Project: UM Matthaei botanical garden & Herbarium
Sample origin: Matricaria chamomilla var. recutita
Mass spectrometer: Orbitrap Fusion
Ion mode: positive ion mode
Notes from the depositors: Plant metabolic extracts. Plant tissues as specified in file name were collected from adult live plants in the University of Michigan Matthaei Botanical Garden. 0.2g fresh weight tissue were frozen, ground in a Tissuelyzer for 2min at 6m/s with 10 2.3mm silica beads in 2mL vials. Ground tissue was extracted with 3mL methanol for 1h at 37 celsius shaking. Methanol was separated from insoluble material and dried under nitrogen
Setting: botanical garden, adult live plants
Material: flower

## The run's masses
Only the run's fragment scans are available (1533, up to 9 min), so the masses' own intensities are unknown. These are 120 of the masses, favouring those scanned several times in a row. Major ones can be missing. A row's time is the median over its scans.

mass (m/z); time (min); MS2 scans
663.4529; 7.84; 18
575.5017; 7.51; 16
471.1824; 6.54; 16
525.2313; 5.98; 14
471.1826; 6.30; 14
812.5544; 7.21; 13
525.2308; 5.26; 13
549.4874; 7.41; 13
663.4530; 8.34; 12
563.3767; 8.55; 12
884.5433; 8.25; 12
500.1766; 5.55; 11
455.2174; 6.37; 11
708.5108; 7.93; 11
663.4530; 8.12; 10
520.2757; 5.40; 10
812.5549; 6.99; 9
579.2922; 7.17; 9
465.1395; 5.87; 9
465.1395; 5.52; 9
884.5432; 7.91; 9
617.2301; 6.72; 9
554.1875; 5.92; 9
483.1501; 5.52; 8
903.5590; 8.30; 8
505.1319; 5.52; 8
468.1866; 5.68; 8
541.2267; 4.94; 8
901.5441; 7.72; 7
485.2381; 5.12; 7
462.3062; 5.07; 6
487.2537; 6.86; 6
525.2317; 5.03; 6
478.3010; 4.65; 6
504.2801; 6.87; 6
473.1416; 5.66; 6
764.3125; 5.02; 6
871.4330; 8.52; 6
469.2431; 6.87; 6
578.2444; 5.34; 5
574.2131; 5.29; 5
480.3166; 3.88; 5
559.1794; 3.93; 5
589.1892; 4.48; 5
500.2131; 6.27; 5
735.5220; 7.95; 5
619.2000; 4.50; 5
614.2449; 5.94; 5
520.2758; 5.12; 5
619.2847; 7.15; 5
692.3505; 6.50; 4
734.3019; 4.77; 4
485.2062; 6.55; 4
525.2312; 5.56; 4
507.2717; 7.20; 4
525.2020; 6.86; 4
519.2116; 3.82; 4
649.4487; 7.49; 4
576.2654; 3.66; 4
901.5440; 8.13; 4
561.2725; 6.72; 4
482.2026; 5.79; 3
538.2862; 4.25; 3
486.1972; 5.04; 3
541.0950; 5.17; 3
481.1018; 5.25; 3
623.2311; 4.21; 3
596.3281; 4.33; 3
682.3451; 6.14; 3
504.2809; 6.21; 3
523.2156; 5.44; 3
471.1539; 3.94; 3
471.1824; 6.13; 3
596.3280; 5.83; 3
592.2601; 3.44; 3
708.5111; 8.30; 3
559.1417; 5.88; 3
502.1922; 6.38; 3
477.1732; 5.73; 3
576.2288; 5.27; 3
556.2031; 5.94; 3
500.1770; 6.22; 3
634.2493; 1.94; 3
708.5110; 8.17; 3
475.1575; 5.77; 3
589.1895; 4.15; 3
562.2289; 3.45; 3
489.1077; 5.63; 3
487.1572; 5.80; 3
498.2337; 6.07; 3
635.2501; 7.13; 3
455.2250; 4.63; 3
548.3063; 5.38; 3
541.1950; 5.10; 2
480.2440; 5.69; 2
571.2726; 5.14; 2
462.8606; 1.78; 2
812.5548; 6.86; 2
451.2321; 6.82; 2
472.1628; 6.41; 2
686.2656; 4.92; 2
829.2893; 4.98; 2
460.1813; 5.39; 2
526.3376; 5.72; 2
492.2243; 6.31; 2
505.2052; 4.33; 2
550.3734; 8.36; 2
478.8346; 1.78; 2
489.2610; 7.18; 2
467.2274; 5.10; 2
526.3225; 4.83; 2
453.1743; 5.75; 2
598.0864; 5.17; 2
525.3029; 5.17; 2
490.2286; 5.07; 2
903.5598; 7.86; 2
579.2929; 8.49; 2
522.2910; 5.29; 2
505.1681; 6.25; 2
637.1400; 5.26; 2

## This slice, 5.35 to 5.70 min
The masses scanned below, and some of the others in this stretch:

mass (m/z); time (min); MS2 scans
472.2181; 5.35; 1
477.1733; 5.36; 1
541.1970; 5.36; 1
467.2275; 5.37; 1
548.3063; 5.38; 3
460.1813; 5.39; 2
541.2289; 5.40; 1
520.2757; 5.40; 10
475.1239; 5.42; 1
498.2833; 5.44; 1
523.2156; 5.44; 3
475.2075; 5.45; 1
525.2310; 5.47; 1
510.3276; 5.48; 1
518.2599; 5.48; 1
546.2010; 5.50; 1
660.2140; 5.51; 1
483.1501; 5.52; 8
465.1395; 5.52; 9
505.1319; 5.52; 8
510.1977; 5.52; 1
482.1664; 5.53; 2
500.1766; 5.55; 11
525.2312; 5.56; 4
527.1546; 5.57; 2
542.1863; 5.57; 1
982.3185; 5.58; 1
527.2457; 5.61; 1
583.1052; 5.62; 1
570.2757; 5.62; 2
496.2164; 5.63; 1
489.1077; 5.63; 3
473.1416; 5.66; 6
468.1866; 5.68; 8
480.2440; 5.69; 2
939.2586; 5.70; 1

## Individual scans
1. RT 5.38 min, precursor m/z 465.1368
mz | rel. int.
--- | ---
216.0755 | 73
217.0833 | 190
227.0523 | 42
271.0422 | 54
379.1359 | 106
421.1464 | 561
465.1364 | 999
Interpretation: Fragment formulas: 421.1464 C19H26NaO9+, 379.1359 C17H24NaO8+, 271.0422 C9H12NaO8+, 227.0523 C8H12NaO6+, 217.0833 C11H14NaO3+. Ion C20H26NaO11+, likely [M+Na]+ of C20H26O11; structure open.
Candidates for C20H26O11 [M+Na]+, with the chance of each: CC=Cc1cc(OC)c(OC2OC(COC(=O)CC(=O)O)C(O)C(O)C2O)c(OC)c1 (in silico) (18%); something else (82%)

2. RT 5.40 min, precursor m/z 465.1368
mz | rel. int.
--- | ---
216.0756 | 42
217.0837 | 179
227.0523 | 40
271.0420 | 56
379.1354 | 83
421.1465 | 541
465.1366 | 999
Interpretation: Peaks explained: 421.1465 C19H26NaO9+, 379.1354 C17H24NaO8+, 271.0420 C9H12NaO8+, 227.0523 C8H12NaO6+, 217.0837 C11H14NaO3+. Ion C20H26NaO11+, likely [M+Na]+ of C20H26O11; structure open.
Candidates for C20H26O11 [M+Na]+, with the chance of each: CC=Cc1cc(OC)c(OC2OC(COC(=O)CC(=O)O)C(O)C(O)C2O)c(OC)c1 (in silico) (18%); something else (82%)

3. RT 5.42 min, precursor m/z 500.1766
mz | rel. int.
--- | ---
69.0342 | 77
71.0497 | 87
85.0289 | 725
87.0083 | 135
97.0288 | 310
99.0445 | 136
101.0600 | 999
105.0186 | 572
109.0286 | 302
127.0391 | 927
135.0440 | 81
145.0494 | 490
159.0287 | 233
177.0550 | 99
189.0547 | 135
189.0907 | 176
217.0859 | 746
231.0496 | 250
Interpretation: Fragments: 217.0859 C13H13O3+, 127.0391 C6H7O3+, 101.0600 C5H9O2+, 85.0289 C4H5O2+. Ion C22H30NO12+, likely [M+NH4]+ of C22H26O12; structure open.

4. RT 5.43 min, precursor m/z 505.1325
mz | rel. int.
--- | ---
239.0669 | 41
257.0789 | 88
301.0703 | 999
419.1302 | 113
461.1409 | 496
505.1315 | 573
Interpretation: Appears at about the same time as scan 3, and the two masses fit one molecule, C22H26O12, as [M+NH4]+ there and [M+Na]+ here. The ion is then C22H26NaO12+.

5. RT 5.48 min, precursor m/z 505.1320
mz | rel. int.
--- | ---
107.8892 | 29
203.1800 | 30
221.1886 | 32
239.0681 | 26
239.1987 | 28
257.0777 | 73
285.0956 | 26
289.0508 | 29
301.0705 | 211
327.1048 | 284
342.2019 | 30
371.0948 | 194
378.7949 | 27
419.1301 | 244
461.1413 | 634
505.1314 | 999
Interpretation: Comes out with scan 3, and together they fit one molecule, C22H26O12, as [M+NH4]+ there and [M+Na]+ here. That would make the ion C22H26NaO12+.

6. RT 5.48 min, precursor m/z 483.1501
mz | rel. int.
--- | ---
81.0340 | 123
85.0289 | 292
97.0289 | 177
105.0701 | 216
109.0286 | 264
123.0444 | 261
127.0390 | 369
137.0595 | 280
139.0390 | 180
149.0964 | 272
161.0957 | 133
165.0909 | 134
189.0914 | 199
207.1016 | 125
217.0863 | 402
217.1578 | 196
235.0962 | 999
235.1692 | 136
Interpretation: Comes out with scan 3, and together they fit one molecule, C22H26O12, as [M+NH4]+ there and [M+H]+ here. So this ion is probably C22H27O12+.

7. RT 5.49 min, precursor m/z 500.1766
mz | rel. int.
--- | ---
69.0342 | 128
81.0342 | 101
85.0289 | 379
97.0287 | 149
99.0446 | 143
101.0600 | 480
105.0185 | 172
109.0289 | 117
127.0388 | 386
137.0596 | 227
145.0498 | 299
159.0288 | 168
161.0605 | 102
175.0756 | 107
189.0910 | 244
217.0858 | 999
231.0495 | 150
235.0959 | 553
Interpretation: Ion C22H30NO12+, likely [M+NH4]+ of C22H26O12; structure open.

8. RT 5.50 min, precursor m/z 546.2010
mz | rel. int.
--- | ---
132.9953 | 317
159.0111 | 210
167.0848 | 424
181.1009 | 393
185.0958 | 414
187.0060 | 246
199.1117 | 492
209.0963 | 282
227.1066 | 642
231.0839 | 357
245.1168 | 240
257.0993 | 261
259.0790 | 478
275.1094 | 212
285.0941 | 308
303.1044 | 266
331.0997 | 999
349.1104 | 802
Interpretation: Peaks explained: 349.1104 C18H21O5S+, 227.1066 C15H15O2+. Ion C24H36NO11S+, likely [M+NH4]+ of C24H32O11S; structure open.

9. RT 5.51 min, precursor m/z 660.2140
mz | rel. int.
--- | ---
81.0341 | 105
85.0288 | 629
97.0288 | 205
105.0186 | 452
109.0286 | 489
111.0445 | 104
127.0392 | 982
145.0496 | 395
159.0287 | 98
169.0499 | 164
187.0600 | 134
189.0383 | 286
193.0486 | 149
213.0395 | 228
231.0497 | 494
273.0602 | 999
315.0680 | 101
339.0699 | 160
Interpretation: Best ion formula, uncertain: C28H38NO17+.
Candidates for C28H34O17 [M+NH4]+, with the chance of each: Cc1ccc(O)c(O)c1C(=O)OCC1OC(OC2OC(COC(=O)c3c(C)ccc(O)c3O)C(O)C(O)C2O)C(O)C(O)C1O (7%); COc1cccc(C(=O)OCC2OC(OC3OC(COC(=O)c4cccc(OC)c4O)C(O)C(O)C3O)C(O)C(O)C2O)c1O (4%); something else (89%)

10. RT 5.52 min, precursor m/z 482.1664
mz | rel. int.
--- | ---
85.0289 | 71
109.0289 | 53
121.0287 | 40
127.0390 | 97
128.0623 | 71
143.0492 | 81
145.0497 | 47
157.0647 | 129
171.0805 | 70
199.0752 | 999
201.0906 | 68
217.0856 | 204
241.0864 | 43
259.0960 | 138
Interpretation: Ion C22H28NO11+, likely [M+NH4]+ of C22H24O11; structure open.

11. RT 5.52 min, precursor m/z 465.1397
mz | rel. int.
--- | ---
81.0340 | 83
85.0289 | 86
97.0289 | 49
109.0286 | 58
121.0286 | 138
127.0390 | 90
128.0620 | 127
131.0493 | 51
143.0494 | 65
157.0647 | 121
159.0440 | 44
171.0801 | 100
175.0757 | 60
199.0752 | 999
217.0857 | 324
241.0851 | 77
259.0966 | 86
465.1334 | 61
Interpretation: Comes out with scan 10, and the two masses fit one molecule, C22H24O11, as [M+NH4]+ there and [M+H]+ here. So this ion is probably C22H25O11+.

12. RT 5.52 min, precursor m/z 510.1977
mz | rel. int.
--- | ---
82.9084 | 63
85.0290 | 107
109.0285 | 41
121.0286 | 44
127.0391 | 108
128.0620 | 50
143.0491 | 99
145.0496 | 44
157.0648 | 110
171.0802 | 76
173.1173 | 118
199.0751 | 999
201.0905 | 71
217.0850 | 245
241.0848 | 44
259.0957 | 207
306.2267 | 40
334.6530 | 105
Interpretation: Small ions: 127.0391 C6H7O3+, 85.0290 C4H5O2+.

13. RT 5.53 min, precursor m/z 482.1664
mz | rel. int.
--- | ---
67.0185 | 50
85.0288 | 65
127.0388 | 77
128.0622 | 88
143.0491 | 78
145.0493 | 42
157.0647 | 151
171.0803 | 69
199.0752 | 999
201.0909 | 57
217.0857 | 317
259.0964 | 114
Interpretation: Ion C22H28NO11+, likely [M+NH4]+ of C22H24O11; structure open.

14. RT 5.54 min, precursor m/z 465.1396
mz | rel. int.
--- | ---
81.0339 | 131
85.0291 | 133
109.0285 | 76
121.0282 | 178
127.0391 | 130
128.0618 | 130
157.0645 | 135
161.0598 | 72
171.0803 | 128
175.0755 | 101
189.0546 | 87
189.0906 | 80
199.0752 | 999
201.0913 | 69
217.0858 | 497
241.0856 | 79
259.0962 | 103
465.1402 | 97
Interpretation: Comes out with scan 10, and the two masses fit one molecule, C22H24O11, as [M+NH4]+ there and [M+H]+ here. The ion is then C22H25O11+.

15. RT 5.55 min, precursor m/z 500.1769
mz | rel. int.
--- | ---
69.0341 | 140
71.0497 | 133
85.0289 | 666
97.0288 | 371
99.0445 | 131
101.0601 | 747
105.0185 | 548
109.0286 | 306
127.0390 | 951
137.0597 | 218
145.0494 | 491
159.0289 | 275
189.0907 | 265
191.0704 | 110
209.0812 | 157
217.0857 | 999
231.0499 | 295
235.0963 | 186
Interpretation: Fragment formulas: 217.0857 C13H13O3+, 127.0390 C6H7O3+. Ion C22H30NO12+, likely [M+NH4]+ of C22H26O12; structure open.

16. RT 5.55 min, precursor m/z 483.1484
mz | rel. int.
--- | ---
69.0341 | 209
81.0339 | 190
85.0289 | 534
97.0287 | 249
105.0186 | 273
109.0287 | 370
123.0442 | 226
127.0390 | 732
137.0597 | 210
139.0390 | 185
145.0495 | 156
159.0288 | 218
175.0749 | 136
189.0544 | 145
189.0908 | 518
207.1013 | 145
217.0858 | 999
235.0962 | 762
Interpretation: Comes out with scan 3, and together they fit one molecule, C22H26O12, as [M+NH4]+ there and [M+H]+ here. The ion is then C22H27O12+.

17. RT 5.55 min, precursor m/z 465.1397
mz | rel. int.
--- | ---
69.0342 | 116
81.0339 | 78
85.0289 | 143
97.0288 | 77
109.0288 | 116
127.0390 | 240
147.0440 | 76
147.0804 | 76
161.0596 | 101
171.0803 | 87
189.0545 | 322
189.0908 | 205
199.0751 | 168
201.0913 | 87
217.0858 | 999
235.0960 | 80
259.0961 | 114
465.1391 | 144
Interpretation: Comes out with scan 10, and together they fit one molecule, C22H24O11, as [M+NH4]+ there and [M+H]+ here. The ion is then C22H25O11+.

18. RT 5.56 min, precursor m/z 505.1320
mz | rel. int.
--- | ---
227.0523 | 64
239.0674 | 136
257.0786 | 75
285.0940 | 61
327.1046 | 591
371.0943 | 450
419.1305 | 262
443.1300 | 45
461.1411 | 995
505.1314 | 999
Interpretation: Elutes with scan 3, and together they fit one molecule, C22H26O12, as [M+NH4]+ there and [M+Na]+ here. That would make the ion C22H26NaO12+.

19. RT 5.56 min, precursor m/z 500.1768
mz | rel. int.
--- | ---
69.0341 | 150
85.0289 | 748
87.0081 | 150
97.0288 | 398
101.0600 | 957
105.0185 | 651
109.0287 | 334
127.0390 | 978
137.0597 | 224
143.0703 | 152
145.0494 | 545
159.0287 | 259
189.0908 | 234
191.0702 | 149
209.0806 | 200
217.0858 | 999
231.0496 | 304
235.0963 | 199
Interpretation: Assigned ions: 217.0858 C13H13O3+, 145.0494 C6H9O4+, 127.0390 C6H7O3+, 105.0185 C3H5O4+, 101.0600 C5H9O2+, 85.0289 C4H5O2+. Ion C22H30NO12+, likely [M+NH4]+ of C22H26O12; structure open.

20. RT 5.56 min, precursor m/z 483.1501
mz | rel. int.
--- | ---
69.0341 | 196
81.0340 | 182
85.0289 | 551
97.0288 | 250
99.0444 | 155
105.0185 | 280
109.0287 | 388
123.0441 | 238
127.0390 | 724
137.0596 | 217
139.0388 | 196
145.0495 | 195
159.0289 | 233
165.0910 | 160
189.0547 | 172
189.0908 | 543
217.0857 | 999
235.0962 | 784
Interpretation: Comes out with scan 3, and the two masses fit one molecule, C22H26O12, as [M+NH4]+ there and [M+H]+ here. So this ion is probably C22H27O12+.

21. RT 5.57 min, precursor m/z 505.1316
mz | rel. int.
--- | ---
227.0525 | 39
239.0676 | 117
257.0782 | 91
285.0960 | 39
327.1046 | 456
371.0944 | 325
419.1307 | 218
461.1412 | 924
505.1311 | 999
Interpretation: Elutes with scan 3, and the two masses fit one molecule, C22H26O12, as [M+NH4]+ there and [M+Na]+ here. The ion is then C22H26NaO12+.

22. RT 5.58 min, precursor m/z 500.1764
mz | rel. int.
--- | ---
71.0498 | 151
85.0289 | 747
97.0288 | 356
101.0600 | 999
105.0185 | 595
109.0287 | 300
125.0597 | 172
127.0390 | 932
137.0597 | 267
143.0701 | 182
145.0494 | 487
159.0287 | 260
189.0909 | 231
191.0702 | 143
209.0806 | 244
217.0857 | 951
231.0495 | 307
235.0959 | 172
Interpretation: Ion C22H30NO12+, likely [M+NH4]+ of C22H26O12; structure open.

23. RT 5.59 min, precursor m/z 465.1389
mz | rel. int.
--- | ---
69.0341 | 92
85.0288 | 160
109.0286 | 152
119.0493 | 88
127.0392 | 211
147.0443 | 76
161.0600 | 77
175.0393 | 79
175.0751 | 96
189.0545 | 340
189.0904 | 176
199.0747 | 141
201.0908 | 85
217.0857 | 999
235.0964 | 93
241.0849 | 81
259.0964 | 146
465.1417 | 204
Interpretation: Elutes with scan 10, and together they fit one molecule, C22H24O11, as [M+NH4]+ there and [M+H]+ here. The ion is then C22H25O11+.

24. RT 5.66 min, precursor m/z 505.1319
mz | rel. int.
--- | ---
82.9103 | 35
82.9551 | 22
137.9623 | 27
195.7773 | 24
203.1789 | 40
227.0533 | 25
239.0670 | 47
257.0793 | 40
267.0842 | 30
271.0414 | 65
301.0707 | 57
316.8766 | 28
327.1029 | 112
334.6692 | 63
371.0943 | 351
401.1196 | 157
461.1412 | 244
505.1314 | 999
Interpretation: This mass peaks at the same time as that of scan 3, and the two masses fit one molecule, C22H26O12, as [M+NH4]+ there and [M+Na]+ here. That would make the ion C22H26NaO12+.

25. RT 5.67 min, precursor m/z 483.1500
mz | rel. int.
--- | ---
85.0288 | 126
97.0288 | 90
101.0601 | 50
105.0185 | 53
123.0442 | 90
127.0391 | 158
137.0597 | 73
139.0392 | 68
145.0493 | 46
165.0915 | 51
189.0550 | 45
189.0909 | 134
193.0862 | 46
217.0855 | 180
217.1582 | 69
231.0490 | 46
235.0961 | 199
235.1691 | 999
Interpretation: This mass peaks at the same time as that of scan 3, and together they fit one molecule, C22H26O12, as [M+NH4]+ there and [M+H]+ here. That would make the ion C22H27O12+.

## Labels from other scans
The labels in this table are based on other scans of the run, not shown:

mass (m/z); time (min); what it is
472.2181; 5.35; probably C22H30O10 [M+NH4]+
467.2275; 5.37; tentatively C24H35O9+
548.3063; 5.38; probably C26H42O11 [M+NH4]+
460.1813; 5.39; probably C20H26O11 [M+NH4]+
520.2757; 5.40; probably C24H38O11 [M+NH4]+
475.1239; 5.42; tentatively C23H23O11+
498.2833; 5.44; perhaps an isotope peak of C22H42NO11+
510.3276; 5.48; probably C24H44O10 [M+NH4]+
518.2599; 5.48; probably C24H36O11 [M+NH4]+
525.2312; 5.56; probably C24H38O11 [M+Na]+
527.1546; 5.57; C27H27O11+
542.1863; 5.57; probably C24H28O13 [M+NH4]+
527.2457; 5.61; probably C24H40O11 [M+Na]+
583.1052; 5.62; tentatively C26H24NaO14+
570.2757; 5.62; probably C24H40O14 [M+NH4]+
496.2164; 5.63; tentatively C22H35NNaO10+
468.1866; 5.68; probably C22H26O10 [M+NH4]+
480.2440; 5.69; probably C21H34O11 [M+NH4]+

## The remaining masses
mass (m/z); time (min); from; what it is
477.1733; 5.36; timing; probably [M+Na]+ of the molecule that gives 472.2181 (C22H30O10)
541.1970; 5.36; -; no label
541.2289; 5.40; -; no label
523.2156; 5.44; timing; probably [M+Na]+ of the molecule that gives 518.2599 (C24H36O11)
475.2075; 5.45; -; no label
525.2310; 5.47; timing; probably [M+Na]+ of the molecule that gives 520.2757 (C24H38O11)
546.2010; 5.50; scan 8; probably C24H32O11S [M+NH4]+
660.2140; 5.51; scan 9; tentatively C28H38NO17+
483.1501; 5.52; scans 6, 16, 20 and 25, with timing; probably [M+H]+ of the molecule that gives 500.1766 (C22H26O12)
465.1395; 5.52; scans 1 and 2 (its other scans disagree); probably C20H26O11 [M+Na]+
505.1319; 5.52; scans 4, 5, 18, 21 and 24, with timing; probably [M+Na]+ of the molecule that gives 500.1766 (C22H26O12)
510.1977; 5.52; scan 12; no label
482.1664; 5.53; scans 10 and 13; probably C22H24O11 [M+NH4]+
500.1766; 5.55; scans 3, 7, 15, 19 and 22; probably C22H26O12 [M+NH4]+
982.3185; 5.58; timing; probably [2M+NH4]+ of the molecule that gives 500.1766 (C22H26O12)
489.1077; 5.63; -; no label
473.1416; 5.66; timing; probably [M+Na]+ of the molecule that gives 468.1866 (C22H26O10)
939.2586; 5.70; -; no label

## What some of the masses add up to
- At 5.35 min, 2 masses probably come from one molecule, C22H30O10: 472.2181 [M+NH4]+ and 477.1733 [M+Na]+.
- At 5.40 min, 2 masses probably come from one molecule, C24H38O11: 520.2757 [M+NH4]+ and 525.2310 [M+Na]+.
- At 5.48 min, 2 masses probably come from one molecule, C24H36O11: 518.2599 [M+NH4]+ and 523.2156 [M+Na]+.
- At 5.55 min, 4 masses probably come from one molecule, C22H26O12: 500.1766 [M+NH4]+, 483.1501 [M+H]+, 505.1319 [M+Na]+ and 982.3185 [2M+NH4]+.
- At 5.68 min, 2 masses probably come from one molecule, C22H26O10: 468.1866 [M+NH4]+ and 473.1416 [M+Na]+.